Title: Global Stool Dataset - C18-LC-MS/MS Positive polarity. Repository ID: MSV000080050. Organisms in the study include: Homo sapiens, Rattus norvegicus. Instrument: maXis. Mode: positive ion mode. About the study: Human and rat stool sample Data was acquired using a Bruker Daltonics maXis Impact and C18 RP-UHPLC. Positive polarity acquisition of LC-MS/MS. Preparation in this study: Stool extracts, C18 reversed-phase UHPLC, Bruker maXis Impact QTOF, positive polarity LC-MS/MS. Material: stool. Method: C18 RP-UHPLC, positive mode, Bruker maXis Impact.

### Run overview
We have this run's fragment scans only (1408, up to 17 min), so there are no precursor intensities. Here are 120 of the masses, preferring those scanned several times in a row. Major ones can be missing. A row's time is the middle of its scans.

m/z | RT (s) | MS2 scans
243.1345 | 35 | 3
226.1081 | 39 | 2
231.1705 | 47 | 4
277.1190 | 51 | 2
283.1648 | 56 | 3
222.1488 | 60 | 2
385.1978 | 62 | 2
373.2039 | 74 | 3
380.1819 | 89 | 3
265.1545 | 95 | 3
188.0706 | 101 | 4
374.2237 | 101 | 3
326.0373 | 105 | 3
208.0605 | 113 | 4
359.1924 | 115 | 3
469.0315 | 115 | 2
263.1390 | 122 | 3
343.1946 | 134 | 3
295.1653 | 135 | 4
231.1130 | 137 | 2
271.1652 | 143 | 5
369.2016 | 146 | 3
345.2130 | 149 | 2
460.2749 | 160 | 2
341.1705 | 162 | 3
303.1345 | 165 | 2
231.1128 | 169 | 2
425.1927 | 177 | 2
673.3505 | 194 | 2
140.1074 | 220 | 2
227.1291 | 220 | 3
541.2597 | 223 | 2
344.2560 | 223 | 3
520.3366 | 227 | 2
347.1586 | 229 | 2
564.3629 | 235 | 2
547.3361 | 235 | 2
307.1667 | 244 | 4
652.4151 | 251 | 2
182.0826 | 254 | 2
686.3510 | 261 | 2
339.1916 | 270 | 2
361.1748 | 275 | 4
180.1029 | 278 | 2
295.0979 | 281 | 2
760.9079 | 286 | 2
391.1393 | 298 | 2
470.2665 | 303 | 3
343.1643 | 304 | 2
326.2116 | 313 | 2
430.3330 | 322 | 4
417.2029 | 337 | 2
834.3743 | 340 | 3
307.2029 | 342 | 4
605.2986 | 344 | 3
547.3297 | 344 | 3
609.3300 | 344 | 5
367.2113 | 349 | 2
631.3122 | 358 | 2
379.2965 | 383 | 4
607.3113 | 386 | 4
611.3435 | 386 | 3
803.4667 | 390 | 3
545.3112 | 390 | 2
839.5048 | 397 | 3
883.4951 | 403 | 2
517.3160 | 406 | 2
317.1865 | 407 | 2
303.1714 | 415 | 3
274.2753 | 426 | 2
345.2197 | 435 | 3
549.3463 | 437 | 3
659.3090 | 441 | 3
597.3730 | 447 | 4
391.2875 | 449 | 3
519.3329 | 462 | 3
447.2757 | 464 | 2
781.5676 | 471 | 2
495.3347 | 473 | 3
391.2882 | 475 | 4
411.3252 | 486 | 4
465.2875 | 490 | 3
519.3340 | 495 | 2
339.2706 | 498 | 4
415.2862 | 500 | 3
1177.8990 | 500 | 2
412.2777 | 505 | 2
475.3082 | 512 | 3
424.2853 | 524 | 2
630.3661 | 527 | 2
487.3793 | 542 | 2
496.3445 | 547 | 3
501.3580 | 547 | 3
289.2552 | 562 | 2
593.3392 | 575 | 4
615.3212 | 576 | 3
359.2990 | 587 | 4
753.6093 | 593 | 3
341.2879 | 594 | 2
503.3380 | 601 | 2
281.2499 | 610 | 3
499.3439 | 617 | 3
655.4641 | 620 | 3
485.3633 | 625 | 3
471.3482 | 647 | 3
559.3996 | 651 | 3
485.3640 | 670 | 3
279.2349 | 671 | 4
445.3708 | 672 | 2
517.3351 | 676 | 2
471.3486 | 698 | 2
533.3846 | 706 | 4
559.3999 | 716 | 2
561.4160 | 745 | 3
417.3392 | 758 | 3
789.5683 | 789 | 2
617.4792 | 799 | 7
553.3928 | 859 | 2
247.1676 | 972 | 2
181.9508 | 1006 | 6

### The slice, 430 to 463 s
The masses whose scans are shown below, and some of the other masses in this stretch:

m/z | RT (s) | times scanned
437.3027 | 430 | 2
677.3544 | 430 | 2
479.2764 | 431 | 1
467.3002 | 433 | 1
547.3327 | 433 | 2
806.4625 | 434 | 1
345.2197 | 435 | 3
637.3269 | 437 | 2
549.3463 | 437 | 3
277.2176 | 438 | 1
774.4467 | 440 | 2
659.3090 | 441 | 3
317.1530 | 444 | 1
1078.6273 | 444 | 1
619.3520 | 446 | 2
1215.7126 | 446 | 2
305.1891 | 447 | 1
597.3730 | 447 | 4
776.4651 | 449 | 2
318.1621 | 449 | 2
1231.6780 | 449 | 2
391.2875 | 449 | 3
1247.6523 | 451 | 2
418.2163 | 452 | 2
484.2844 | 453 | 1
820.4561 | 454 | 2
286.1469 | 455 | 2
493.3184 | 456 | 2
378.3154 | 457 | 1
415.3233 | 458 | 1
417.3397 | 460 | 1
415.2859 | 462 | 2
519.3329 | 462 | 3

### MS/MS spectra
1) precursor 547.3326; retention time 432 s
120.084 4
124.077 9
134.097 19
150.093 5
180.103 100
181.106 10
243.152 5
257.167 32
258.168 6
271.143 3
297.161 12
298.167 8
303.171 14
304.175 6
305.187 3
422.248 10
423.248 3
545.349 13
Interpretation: Ion formula probably C32H43N4O4+.
Peaks:
303.171 C17H23N2O3+
257.167 C16H21N2O+
243.152 C15H19N2O+
150.093 C9H12NO+
134.097 C9H12N+
124.077 C7H10NO+

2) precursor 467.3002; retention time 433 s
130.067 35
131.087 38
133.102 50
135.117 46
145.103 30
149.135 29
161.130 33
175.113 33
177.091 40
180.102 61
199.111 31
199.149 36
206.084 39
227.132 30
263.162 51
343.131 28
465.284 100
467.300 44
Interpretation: Low-mass fragments fit 149.135 C11H17+. Formula candidates: C21H43N2O9+ 0.09. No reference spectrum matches.

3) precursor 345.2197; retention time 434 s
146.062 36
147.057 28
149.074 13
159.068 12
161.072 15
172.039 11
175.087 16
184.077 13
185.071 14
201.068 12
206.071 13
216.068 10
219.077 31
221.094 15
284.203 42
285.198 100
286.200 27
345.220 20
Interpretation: C20H29N2O3+; most likely C20H28N2O3 as [M+H]+. No structure assigned.
Peaks:
345.220 precursor
285.198 C18H25N2O+ loss of C2H4O2
284.203 C19H26NO+ loss of CH3NO2
221.094 C11H13N2O3+ loss of C9H16
219.077 C11H11N2O3+ loss of C9H18
216.068 C12H10NO3+ loss of C8H19N
201.068 C11H9N2O2+ loss of C9H20O
185.071 C11H9N2O+ loss of C9H20O2
184.077 C12H10NO+ loss of C8H19NO2
175.087 C10H11N2O+ loss of C10H18O2
172.039 C10H6NO2+ loss of C10H23NO
161.072 C9H9N2O+ loss of C11H20O2
149.074 C8H9N2O+ loss of C12H20O2
147.057 C8H7N2O+ loss of C12H22O2
146.062 C9H8NO+ loss of C11H21NO2

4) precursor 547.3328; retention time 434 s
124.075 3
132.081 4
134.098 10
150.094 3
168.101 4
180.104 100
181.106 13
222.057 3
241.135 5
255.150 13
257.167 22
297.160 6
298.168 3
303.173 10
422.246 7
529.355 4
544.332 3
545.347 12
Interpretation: Ion formula probably C32H43N4O4+.
Peaks:
257.167 C16H21N2O+
255.150 C16H19N2O+
241.135 C15H17N2O+
134.098 C9H12N+

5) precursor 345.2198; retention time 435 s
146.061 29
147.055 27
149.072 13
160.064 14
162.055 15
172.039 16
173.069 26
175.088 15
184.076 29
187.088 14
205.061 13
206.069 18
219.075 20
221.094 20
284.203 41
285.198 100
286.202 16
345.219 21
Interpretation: C20H29N2O3+; most likely C20H28N2O3 as [M+H]+. No structure assigned.
Peaks:
345.219 precursor
285.198 C18H25N2O+ loss of C2H4O2
284.203 C19H26NO+ loss of CH3NO2
221.094 C11H13N2O3+ loss of C9H16
205.061 C10H9N2O3+ loss of C10H20
187.088 C11H11N2O+ loss of C9H18O2
184.076 C12H10NO+ loss of C8H19NO2
175.088 C10H11N2O+ loss of C10H18O2
172.039 C10H6NO2+ loss of C10H23NO
162.055 C9H8NO2+ loss of C11H21NO
149.072 C8H9N2O+ loss of C12H20O2
147.055 C8H7N2O+ loss of C12H22O2
146.061 C9H8NO+ loss of C11H21NO2

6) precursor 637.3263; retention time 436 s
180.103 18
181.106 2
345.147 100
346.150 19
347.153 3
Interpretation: Ion formula probably C34H45N4O8+.

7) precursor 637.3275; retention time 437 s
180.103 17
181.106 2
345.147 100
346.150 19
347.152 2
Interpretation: Ion formula probably C34H45N4O8+.

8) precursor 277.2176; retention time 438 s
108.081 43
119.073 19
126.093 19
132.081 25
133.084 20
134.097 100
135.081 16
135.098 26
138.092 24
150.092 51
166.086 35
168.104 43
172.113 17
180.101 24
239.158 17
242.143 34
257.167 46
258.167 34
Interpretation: Formula: undetermined. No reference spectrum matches.

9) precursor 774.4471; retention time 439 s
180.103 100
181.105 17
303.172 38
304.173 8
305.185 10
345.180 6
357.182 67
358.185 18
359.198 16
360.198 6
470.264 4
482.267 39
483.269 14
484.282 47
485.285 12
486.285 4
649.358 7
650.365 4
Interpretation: Ion formula probably C43H60N5O8+.
Peaks:
360.198 C24H26NO2+

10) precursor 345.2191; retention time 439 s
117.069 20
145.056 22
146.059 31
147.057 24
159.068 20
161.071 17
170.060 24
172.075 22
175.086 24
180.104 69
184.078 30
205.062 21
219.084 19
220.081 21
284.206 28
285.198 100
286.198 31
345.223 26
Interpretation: C20H29N2O3+; most likely C20H28N2O3 as [M+H]+. No structure assigned. A better scan would help confirm this.
Peaks:
345.223 precursor
285.198 C18H25N2O+ loss of C2H4O2
284.206 C19H26NO+ loss of CH3NO2
205.062 C10H9N2O3+ loss of C10H20
184.078 C12H10NO+ loss of C8H19NO2
175.086 C10H11N2O+ loss of C10H18O2
172.075 C11H10NO+ loss of C9H19NO2
170.060 C11H8NO+ loss of C9H21NO2
161.071 C9H9N2O+ loss of C11H20O2
147.057 C8H7N2O+ loss of C12H22O2
117.069 C9H9+

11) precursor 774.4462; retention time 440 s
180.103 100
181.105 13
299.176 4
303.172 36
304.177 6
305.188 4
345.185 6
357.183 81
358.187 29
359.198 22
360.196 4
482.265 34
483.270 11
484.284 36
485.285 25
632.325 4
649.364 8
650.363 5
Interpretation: Ion formula probably C43H60N5O8+.
Peaks:
303.172 C17H23N2O3+

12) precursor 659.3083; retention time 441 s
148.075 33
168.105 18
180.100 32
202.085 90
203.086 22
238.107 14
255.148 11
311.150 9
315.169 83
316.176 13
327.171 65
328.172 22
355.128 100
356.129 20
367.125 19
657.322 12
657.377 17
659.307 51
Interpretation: Ion formula probably C34H44N4NaO8+.
Peaks:
659.307 precursor
168.105 C9H14NO2+
148.075 C7H11NNaO+

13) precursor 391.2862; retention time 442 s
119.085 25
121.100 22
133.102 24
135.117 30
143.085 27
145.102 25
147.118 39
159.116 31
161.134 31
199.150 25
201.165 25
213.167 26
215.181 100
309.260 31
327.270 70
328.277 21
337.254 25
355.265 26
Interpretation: C24H39O4+; most likely C24H38O4 as [M+H]+. No structure assigned.
Peaks:
355.265 C24H35O2+ loss of 2 H2O
337.254 C24H33O+ loss of 3 H2O
327.270 C23H35O+ loss of CH2O2 + H2O
309.260 C23H33+
215.181 C16H23+ loss of C8H16O4
213.167 C16H21+ loss of C8H18O4
201.165 C15H21+ loss of C9H18O4
199.150 C15H19+ loss of C9H20O4
161.134 C12H17+
159.116 C12H15+
147.118 C11H15+
145.102 C11H13+
143.085 C11H11+
135.117 C10H15+
133.102 C10H13+
121.100 C9H13+
119.085 C9H11+

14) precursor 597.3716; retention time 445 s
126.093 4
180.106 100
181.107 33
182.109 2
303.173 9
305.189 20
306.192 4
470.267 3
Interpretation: The ion is C33H49N4O6+.

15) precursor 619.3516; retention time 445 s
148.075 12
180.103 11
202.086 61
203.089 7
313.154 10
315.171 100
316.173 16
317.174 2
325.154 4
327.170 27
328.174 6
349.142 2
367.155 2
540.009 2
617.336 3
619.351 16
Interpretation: [M+Na]+ of C33H48N4O6, probably Stercobilinogen, CCC1C(=O)NC(Cc2[nH]c(Cc3[nH]c(CC4NC(=O)C(C)C4CC)c(C)c3CCC(=O)O)c(CCC(=O)O)c2C)C1C.
Structure candidates for C33H48N4O6 [M+Na]+, most likely first:
76% Stercobilinogen, CCC1C(=O)NC(Cc2[nH]c(Cc3[nH]c(CC4NC(=O)C(C)C4CC)c(C)c3CCC(=O)O)c(CCC(=O)O)c2C)C1C
24% not listed

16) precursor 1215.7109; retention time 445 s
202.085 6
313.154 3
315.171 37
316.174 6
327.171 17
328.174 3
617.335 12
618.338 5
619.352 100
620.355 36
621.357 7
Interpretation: Comes out with scan 15, and together they fit one molecule, C33H48N4O6, as [M+Na]+ there and [2M+Na]+ here. That would make the ion C66H96N8NaO12+.

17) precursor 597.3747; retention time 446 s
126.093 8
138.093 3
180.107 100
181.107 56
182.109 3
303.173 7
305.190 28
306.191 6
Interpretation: Comes out with scan 15, and the two masses fit one molecule, C33H48N4O6, as [M+Na]+ there and [M+H]+ here. So this ion is probably C33H49N4O6+.

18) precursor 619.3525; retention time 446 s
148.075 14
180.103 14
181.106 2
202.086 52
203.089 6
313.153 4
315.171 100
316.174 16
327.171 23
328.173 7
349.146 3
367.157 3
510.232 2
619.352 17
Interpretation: [M+Na]+ of C33H48N4O6, probably Stercobilinogen, CCC1C(=O)NC(Cc2[nH]c(Cc3[nH]c(CC4NC(=O)C(C)C4CC)c(C)c3CCC(=O)O)c(CCC(=O)O)c2C)C1C.
Structure candidates for C33H48N4O6 [M+Na]+, most likely first:
76% Stercobilinogen, CCC1C(=O)NC(Cc2[nH]c(Cc3[nH]c(CC4NC(=O)C(C)C4CC)c(C)c3CCC(=O)O)c(CCC(=O)O)c2C)C1C
24% not listed
Peaks:
619.352 precursor
148.075 C7H11NNaO+

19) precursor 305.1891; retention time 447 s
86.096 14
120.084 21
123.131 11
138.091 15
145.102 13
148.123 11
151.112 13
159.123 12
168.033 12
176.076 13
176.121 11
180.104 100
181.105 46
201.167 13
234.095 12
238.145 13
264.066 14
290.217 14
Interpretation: Low-mass fragments fit 86.096 C5H12N+. Formula: undetermined. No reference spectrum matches.

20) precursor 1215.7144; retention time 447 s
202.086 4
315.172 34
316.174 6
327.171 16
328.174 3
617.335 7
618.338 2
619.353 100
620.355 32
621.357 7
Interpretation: Elutes with scan 15, and together they fit one molecule, C33H48N4O6, as [M+Na]+ there and [2M+Na]+ here. So this ion is probably C66H96N8NaO12+.

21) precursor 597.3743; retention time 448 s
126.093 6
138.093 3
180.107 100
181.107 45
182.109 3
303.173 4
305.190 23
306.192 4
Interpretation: Appears at about the same time as scan 15, and together they fit one molecule, C33H48N4O6, as [M+Na]+ there and [M+H]+ here. So this ion is probably C33H49N4O6+.

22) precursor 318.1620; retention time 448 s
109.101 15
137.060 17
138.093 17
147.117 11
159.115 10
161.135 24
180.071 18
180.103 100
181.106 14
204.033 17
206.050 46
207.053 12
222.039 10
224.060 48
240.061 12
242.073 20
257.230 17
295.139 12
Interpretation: Formula: undetermined. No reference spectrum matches.

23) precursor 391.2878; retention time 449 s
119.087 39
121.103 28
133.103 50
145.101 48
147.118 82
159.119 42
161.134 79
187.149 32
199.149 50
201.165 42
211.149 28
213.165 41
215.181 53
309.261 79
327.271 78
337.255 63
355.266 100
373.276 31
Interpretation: Putatively 12-Ketolithocholic acid (C24H38O4, [M+H]+): CC(CCC(=O)O)C1CCC2C3CCC4CC(O)CCC4(C)C3CC(=O)C12C.
Peaks:
373.276 C24H37O3+ loss of H2O
355.266 C24H35O2+ loss of 2 H2O
337.255 C24H33O+ loss of 3 H2O
327.271 C23H35O+ loss of CH2O2 + H2O
309.261 C23H33+
215.181 C16H23+ loss of C8H16O4
213.165 C16H21+ loss of C8H18O4
211.149 C16H19+
201.165 C15H21+ loss of C9H18O4
199.149 C15H19+ loss of C9H20O4
187.149 C14H19+
161.134 C12H17+
159.119 C12H15+
147.118 C11H15+
145.101 C11H13+
133.103 C10H13+
121.103 C9H13+
119.087 C9H11+

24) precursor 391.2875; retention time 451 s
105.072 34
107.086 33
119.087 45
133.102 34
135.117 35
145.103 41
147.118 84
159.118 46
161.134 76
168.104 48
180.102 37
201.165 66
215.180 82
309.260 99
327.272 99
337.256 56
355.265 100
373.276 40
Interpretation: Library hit: 12-Ketolithocholic acid; C24H38O4; [M+H]+; CC(CCC(=O)O)C1CCC2C3CCC4CC(O)CCC4(C)C3CC(=O)C12C.
Peaks:
373.276 C24H37O3+ loss of H2O
355.265 C24H35O2+ loss of 2 H2O
337.256 C24H33O+ loss of 3 H2O
327.272 C23H35O+ loss of CH2O2 + H2O
309.260 C23H33+
215.180 C16H23+ loss of C8H16O4
201.165 C15H21+ loss of C9H18O4
161.134 C12H17+
159.118 C12H15+
147.118 C11H15+
145.103 C11H13+
135.117 C10H15+
133.102 C10H13+
119.087 C9H11+
107.086 C8H11+
105.072 C8H9+

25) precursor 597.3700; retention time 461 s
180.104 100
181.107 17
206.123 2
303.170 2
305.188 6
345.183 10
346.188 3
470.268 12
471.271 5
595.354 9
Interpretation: This mass peaks at the same time as that of scan 15, and the two masses fit one molecule, C33H48N4O6, as [M+Na]+ there and [M+H]+ here. [M+H]+ of C33H48N4O6, probably Stercobilinogen, CCC1C(=O)NC(Cc2[nH]c(Cc3[nH]c(CC4NC(=O)C(C)C4CC)c(C)c3CCC(=O)O)c(CCC(=O)O)c2C)C1C.
Structure candidates for C33H48N4O6 [M+H]+, most likely first:
73% Stercobilinogen, CCC1C(=O)NC(Cc2[nH]c(Cc3[nH]c(CC4NC(=O)C(C)C4CC)c(C)c3CCC(=O)O)c(CCC(=O)O)c2C)C1C
27% not listed

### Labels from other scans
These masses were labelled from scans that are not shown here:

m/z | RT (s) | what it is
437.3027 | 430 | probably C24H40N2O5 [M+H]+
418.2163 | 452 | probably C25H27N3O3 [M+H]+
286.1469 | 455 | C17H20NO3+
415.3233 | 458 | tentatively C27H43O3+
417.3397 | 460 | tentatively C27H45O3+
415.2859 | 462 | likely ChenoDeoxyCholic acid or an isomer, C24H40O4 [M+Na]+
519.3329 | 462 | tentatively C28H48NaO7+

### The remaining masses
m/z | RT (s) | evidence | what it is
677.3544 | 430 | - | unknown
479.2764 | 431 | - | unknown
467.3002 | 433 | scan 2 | unknown
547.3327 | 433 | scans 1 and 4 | tentatively C32H43N4O4+
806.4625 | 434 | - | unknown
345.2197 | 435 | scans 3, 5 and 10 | probably C20H28N2O3 [M+H]+
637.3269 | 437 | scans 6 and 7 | tentatively C34H45N4O8+
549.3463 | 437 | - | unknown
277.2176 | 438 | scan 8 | unknown
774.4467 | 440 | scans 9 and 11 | tentatively C43H60N5O8+
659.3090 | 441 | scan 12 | tentatively C34H44N4NaO8+
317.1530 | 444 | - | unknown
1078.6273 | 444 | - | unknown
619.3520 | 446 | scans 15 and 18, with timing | probably [M+Na]+ of the molecule that gives 597.3730 (likely Stercobilinogen)
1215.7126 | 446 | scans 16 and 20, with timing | probably [2M+Na]+ of the molecule that gives 597.3730 (likely Stercobilinogen)
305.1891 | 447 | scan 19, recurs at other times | unknown (perhaps background, or a peak's tail)
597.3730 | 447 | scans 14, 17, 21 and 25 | likely Stercobilinogen, C33H48N4O6 [M+H]+
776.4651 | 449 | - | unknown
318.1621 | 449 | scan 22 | unknown
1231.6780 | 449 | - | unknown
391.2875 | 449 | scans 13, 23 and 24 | putatively 12-Ketolithocholic acid, C24H38O4 [M+H]+
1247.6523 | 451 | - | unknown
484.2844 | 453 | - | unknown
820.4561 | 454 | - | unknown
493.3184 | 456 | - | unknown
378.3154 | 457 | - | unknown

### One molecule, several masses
- At 447 s, 3 masses probably come from one molecule, likely Stercobilinogen (C33H48N4O6): 597.3730 [M+H]+, 619.3520 [M+Na]+ and 1215.7126 [2M+Na]+.